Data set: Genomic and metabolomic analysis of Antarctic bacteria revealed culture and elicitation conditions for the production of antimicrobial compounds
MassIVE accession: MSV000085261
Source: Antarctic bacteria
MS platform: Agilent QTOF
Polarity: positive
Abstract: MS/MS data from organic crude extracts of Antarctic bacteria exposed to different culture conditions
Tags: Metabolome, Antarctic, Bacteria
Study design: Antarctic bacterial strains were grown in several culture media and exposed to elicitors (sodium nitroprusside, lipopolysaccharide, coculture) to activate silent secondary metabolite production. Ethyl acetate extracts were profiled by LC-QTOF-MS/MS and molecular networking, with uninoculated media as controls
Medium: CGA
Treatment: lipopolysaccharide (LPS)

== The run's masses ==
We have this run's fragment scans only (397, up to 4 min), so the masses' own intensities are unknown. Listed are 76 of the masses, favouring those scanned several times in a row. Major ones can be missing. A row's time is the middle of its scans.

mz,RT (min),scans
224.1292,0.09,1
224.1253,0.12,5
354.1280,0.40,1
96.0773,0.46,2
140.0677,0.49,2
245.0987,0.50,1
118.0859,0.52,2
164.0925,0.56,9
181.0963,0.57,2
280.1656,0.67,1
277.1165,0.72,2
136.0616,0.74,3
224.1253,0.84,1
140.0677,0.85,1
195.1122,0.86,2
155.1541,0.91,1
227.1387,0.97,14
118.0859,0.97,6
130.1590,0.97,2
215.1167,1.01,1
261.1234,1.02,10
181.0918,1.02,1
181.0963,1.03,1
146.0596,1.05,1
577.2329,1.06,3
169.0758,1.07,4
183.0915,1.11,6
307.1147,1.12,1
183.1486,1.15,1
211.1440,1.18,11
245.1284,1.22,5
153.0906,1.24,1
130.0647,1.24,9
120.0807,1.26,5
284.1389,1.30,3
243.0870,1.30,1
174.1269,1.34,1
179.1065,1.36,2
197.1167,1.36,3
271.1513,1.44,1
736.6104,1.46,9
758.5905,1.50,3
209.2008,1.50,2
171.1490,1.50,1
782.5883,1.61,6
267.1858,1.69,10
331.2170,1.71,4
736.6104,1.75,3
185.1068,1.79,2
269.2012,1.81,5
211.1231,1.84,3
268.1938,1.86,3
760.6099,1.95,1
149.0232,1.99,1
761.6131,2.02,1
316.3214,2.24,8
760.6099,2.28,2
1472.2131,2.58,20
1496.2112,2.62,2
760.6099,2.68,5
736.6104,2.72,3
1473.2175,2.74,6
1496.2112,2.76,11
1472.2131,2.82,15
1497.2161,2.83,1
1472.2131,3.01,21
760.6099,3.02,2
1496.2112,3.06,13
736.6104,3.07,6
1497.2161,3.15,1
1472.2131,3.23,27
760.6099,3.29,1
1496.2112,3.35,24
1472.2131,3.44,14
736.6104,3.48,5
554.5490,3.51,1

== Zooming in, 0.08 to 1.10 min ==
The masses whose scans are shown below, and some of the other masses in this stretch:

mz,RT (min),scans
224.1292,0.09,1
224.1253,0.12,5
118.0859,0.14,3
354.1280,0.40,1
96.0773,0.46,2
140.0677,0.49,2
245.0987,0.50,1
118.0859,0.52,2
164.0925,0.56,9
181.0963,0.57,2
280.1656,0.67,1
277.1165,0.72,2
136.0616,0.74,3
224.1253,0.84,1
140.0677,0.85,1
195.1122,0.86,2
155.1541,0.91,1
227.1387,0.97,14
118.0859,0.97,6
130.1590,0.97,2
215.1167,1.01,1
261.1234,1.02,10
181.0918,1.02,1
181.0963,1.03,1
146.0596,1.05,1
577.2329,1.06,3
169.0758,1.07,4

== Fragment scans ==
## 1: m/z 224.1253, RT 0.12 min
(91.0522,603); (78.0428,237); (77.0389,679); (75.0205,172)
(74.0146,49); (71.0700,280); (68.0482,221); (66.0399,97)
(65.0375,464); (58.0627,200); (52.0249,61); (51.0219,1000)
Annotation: Ion formula probably C12H18NO3+. A better scan would help confirm this.
Peak assignments:
  51.0219 = C4H3+
  65.0375 = C5H5+
  68.0482 = C4H6N+
  77.0389 = C6H5+

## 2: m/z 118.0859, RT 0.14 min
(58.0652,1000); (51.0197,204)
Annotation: Ion formula probably C5H12NO2+.
Peak assignments:
  58.0652 = C3H8N+ loss of C2H4O2

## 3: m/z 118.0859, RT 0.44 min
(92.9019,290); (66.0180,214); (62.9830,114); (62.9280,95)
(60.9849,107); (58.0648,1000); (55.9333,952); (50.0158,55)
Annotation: Ion formula C5H12NO2+; adduct and structure open. A better scan would help confirm this. Much of the strong signal is not assigned to this ion.

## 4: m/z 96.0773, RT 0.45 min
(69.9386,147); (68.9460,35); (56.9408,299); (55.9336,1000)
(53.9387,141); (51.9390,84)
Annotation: Reads as inorganic or metal-containing ion.

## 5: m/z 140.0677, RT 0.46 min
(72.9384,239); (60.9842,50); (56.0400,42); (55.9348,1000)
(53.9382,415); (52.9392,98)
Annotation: Reads as inorganic or metal-containing ion.

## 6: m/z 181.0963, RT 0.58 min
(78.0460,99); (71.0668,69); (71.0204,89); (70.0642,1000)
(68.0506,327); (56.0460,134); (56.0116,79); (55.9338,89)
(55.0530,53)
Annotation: Ion formula C9H13N2O2+; adduct and structure open.
Peak assignments:
  55.0530 = C4H7+
  56.0116 = C2H2NO+
  68.0506 = C4H6N+
  70.0642 = C4H8N+

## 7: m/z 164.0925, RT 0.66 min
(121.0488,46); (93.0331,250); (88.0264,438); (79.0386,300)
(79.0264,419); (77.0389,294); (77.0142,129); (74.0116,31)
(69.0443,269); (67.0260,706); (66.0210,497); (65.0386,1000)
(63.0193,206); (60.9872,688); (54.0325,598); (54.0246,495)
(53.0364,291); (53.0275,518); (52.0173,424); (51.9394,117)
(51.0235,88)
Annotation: C7H10N5+; most likely C7H9N5 as [M+H]+. No structure assigned. Much of the strong signal is not assigned to this ion.

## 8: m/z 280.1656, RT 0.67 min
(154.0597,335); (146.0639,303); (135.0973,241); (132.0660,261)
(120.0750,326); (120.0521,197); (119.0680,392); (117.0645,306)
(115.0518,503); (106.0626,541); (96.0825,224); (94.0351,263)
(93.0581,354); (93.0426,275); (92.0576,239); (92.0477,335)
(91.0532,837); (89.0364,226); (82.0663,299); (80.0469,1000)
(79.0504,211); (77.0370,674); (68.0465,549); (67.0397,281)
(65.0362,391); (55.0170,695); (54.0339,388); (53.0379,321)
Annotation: By mass alone: 117.0645 C4H9N2O2+, 82.0663 C5H8N+, 55.0170 C3H3O+, 54.0339 C3H4N+. No confident formula. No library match.

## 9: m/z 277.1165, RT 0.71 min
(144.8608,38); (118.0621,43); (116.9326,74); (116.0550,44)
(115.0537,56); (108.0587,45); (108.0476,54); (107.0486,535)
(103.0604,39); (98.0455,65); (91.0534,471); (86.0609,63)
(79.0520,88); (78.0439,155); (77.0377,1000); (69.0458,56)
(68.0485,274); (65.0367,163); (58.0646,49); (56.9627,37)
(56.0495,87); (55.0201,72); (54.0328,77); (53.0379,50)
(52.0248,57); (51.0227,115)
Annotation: [M+H]+ of C14H16N2O4; a weak lead is cyclo(3-Hydroxy-Pro-Tyr), O=C1NC(Cc2ccc(O)cc2)C(=O)N2CC(O)CC12 or something close to it.
Peak assignments:
  51.0227 = C4H3+
  53.0379 = C4H5+
  54.0328 = C3H4N+
  56.0495 = C3H6N+
  58.0646 = C3H8N+
  65.0367 = C5H5+
  68.0485 = C4H6N+
  69.0458 = C3H5N2+
  77.0377 = C6H5+
  86.0609 = C4H8NO+
  91.0534 = C7H7+
  107.0486 = C7H7O+
  115.0537 = C9H7+

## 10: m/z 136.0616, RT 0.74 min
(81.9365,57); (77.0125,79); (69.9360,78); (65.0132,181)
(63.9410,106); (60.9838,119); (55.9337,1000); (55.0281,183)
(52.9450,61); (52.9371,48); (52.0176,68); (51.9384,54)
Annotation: Ion formula probably C5H6N5+. Much of the strong signal is not assigned to this ion.

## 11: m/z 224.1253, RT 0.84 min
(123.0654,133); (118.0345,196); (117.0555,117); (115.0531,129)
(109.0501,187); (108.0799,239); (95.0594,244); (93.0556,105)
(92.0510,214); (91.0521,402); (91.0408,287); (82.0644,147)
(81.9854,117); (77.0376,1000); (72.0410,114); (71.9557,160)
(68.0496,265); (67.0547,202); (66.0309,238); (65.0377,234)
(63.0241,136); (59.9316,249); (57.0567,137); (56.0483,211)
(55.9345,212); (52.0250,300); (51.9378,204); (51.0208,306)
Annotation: Ion formula C12H18NO3+; adduct and structure open. A better scan would help confirm this.

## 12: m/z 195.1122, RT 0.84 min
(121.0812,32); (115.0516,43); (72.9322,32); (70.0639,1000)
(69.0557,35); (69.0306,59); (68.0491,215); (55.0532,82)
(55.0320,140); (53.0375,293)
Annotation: Likely O=C1C2CCCN2C(=O)C2CCCN12 or a close isomer (C10H14N2O2, [M+H]+).
Peak assignments:
  53.0375 = C4H5+
  55.0532 = C4H7+
  68.0491 = C4H6N+
  70.0639 = C4H8N+

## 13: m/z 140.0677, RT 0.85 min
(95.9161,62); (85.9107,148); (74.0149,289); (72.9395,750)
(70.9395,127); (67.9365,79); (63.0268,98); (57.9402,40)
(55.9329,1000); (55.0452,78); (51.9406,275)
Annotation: Ion formula C5H11NNaO2+; adduct and structure open. Another ion of the same compound would help confirm this. Much of the strong signal is not assigned to this ion.

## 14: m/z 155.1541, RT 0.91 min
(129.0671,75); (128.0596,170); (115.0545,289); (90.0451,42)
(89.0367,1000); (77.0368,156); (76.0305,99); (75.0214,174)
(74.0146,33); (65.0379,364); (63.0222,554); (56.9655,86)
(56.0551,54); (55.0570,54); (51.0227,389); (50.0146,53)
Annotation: Ion formula probably C9H19N2+.

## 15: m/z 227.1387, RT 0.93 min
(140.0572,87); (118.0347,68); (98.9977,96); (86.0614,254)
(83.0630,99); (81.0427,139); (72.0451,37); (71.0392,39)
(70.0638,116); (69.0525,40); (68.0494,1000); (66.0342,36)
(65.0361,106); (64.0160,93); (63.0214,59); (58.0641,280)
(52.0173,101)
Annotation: [M+H]+ of C11H18N2O3; a weak lead is cyclo(L-Leu-L-4-Hyp), CC(C)CC1NC(=O)C2CC(O)CN2C1=O or something close to it.
Peak assignments:
  52.0173 = C3H2N+
  58.0641 = C3H8N+
  63.0214 = C5H3+
  68.0494 = C4H6N+
  70.0638 = C4H8N+
Possible structures for C11H18N2O3 [M+H]+ (probability):
  cyclo(L-Leu-L-4-Hyp), CC(C)CC1NC(=O)C2CC(O)CN2C1=O (22%)
  CC(C)CC1NC(=O)C2C(O)CCN2C1=O (6%)
  CCC(C)C1NC(=O)C2CC(O)CN2C1=O (4%)
  CCC(C)C1NC(=O)C2C(O)CCN2C1=O (4%)
  none of these (64%)

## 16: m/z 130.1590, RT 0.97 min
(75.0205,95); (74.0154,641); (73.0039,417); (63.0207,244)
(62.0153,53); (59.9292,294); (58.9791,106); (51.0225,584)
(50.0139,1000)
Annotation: Ion formula probably C8H20N+. A better scan would help confirm this. Much of the strong signal is not assigned to this ion.

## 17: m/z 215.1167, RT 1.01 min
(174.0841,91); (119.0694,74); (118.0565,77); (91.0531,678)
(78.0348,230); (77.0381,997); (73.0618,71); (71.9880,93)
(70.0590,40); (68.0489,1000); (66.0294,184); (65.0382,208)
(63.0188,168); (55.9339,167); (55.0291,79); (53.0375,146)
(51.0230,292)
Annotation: Ion formula probably C13H15N2O+.
Peak assignments:
  51.0230 = C4H3+
  53.0375 = C4H5+
  55.0291 = C2H3N2+
  65.0382 = C5H5+
  68.0489 = C4H6N+
  77.0381 = C6H5+
  78.0348 = C5H4N+
  91.0531 = C7H7+

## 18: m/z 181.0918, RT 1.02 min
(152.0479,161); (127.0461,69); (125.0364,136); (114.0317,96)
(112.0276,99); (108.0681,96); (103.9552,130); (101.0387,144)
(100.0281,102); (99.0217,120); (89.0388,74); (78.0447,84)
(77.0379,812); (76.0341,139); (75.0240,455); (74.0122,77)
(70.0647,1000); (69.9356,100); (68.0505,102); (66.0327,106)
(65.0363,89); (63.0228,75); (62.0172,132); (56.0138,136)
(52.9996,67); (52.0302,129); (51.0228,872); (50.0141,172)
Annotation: No confident formula. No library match.

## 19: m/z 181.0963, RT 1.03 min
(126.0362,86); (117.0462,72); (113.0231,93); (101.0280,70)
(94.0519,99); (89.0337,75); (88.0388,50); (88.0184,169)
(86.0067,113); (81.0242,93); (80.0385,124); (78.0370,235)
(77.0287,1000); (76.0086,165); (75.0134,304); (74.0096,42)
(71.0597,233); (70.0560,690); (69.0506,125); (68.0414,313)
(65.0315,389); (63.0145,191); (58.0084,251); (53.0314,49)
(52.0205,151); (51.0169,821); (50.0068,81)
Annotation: Ion formula probably C9H13N2O2+. Another ion of the same compound would help confirm this. Much of the strong signal is not assigned to this ion.

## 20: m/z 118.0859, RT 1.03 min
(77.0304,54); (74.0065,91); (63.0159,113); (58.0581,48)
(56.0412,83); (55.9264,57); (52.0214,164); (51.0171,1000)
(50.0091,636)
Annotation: Ion formula C5H12NO2+; adduct and structure open. A better scan would help confirm this. Much of the strong signal is not assigned to this ion.

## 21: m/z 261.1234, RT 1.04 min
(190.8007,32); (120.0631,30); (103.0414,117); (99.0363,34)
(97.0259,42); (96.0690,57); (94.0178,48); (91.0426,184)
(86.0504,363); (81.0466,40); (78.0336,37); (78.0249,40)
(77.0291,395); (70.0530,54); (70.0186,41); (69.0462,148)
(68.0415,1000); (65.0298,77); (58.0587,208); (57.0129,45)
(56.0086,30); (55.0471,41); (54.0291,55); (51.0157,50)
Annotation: Ion formula probably C14H17N2O3+. A better scan would help confirm this. Much of the strong signal is not assigned to this ion.

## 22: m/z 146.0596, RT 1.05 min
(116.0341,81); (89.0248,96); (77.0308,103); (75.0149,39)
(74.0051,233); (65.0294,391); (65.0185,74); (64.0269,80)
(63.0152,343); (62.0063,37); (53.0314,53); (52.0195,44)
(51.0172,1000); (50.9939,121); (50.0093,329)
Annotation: Ion formula C9H8NO+; adduct and structure open. Much of the strong signal is not assigned to this ion.

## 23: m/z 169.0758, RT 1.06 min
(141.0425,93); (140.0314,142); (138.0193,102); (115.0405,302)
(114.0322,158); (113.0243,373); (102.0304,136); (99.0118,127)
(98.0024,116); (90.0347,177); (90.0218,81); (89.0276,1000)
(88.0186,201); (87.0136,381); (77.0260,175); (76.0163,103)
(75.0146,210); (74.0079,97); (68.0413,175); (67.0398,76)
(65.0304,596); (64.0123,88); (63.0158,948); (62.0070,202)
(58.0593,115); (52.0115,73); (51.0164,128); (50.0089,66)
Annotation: Ion formula C11H9N2+; adduct and structure open. A better scan would help confirm this. Much of the strong signal is not assigned to this ion.

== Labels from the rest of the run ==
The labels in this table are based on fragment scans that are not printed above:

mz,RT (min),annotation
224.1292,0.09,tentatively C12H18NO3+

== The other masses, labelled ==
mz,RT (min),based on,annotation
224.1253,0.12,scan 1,tentatively C12H18NO3+
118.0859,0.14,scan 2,tentatively C5H12NO2+
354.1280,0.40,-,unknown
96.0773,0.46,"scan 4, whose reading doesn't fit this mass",unknown
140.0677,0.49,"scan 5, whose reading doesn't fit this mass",unknown
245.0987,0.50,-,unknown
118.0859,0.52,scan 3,probably C5H12NO2+ (the spectrum may be mixed)
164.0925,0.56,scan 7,probably C7H9N5 [M+H]+ (the spectrum may be mixed)
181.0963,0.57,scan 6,C9H13N2O2+
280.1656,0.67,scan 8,unknown
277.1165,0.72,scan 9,"tentatively cyclo(3-Hydroxy-Pro-Tyr) or an isomer, C14H16N2O4 [M+H]+"
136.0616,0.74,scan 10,tentatively C5H6N5+ (the spectrum may be mixed)
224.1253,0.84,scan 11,probably C12H18NO3+
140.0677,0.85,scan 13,probably C5H11NNaO2+ (the spectrum may be mixed)
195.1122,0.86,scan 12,"likely O=C1C2CCCN2C(=O)C2CCCN12 or an isomer, C10H14N2O2 [M+H]+"
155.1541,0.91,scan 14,tentatively C9H19N2+
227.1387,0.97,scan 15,"tentatively cyclo(L-Leu-L-4-Hyp) or an isomer, C11H18N2O3 [M+H]+"
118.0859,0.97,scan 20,probably C5H12NO2+ (the spectrum may be mixed)
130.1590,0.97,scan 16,tentatively C8H20N+ (the spectrum may be mixed)
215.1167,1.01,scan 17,tentatively C13H15N2O+
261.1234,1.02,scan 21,tentatively C14H17N2O3+ (the spectrum may be mixed)
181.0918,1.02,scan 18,unknown
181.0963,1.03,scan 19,tentatively C9H13N2O2+ (the spectrum may be mixed)
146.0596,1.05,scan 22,probably C9H8NO+ (the spectrum may be mixed)
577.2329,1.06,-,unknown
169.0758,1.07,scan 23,probably C11H9N2+ (the spectrum may be mixed)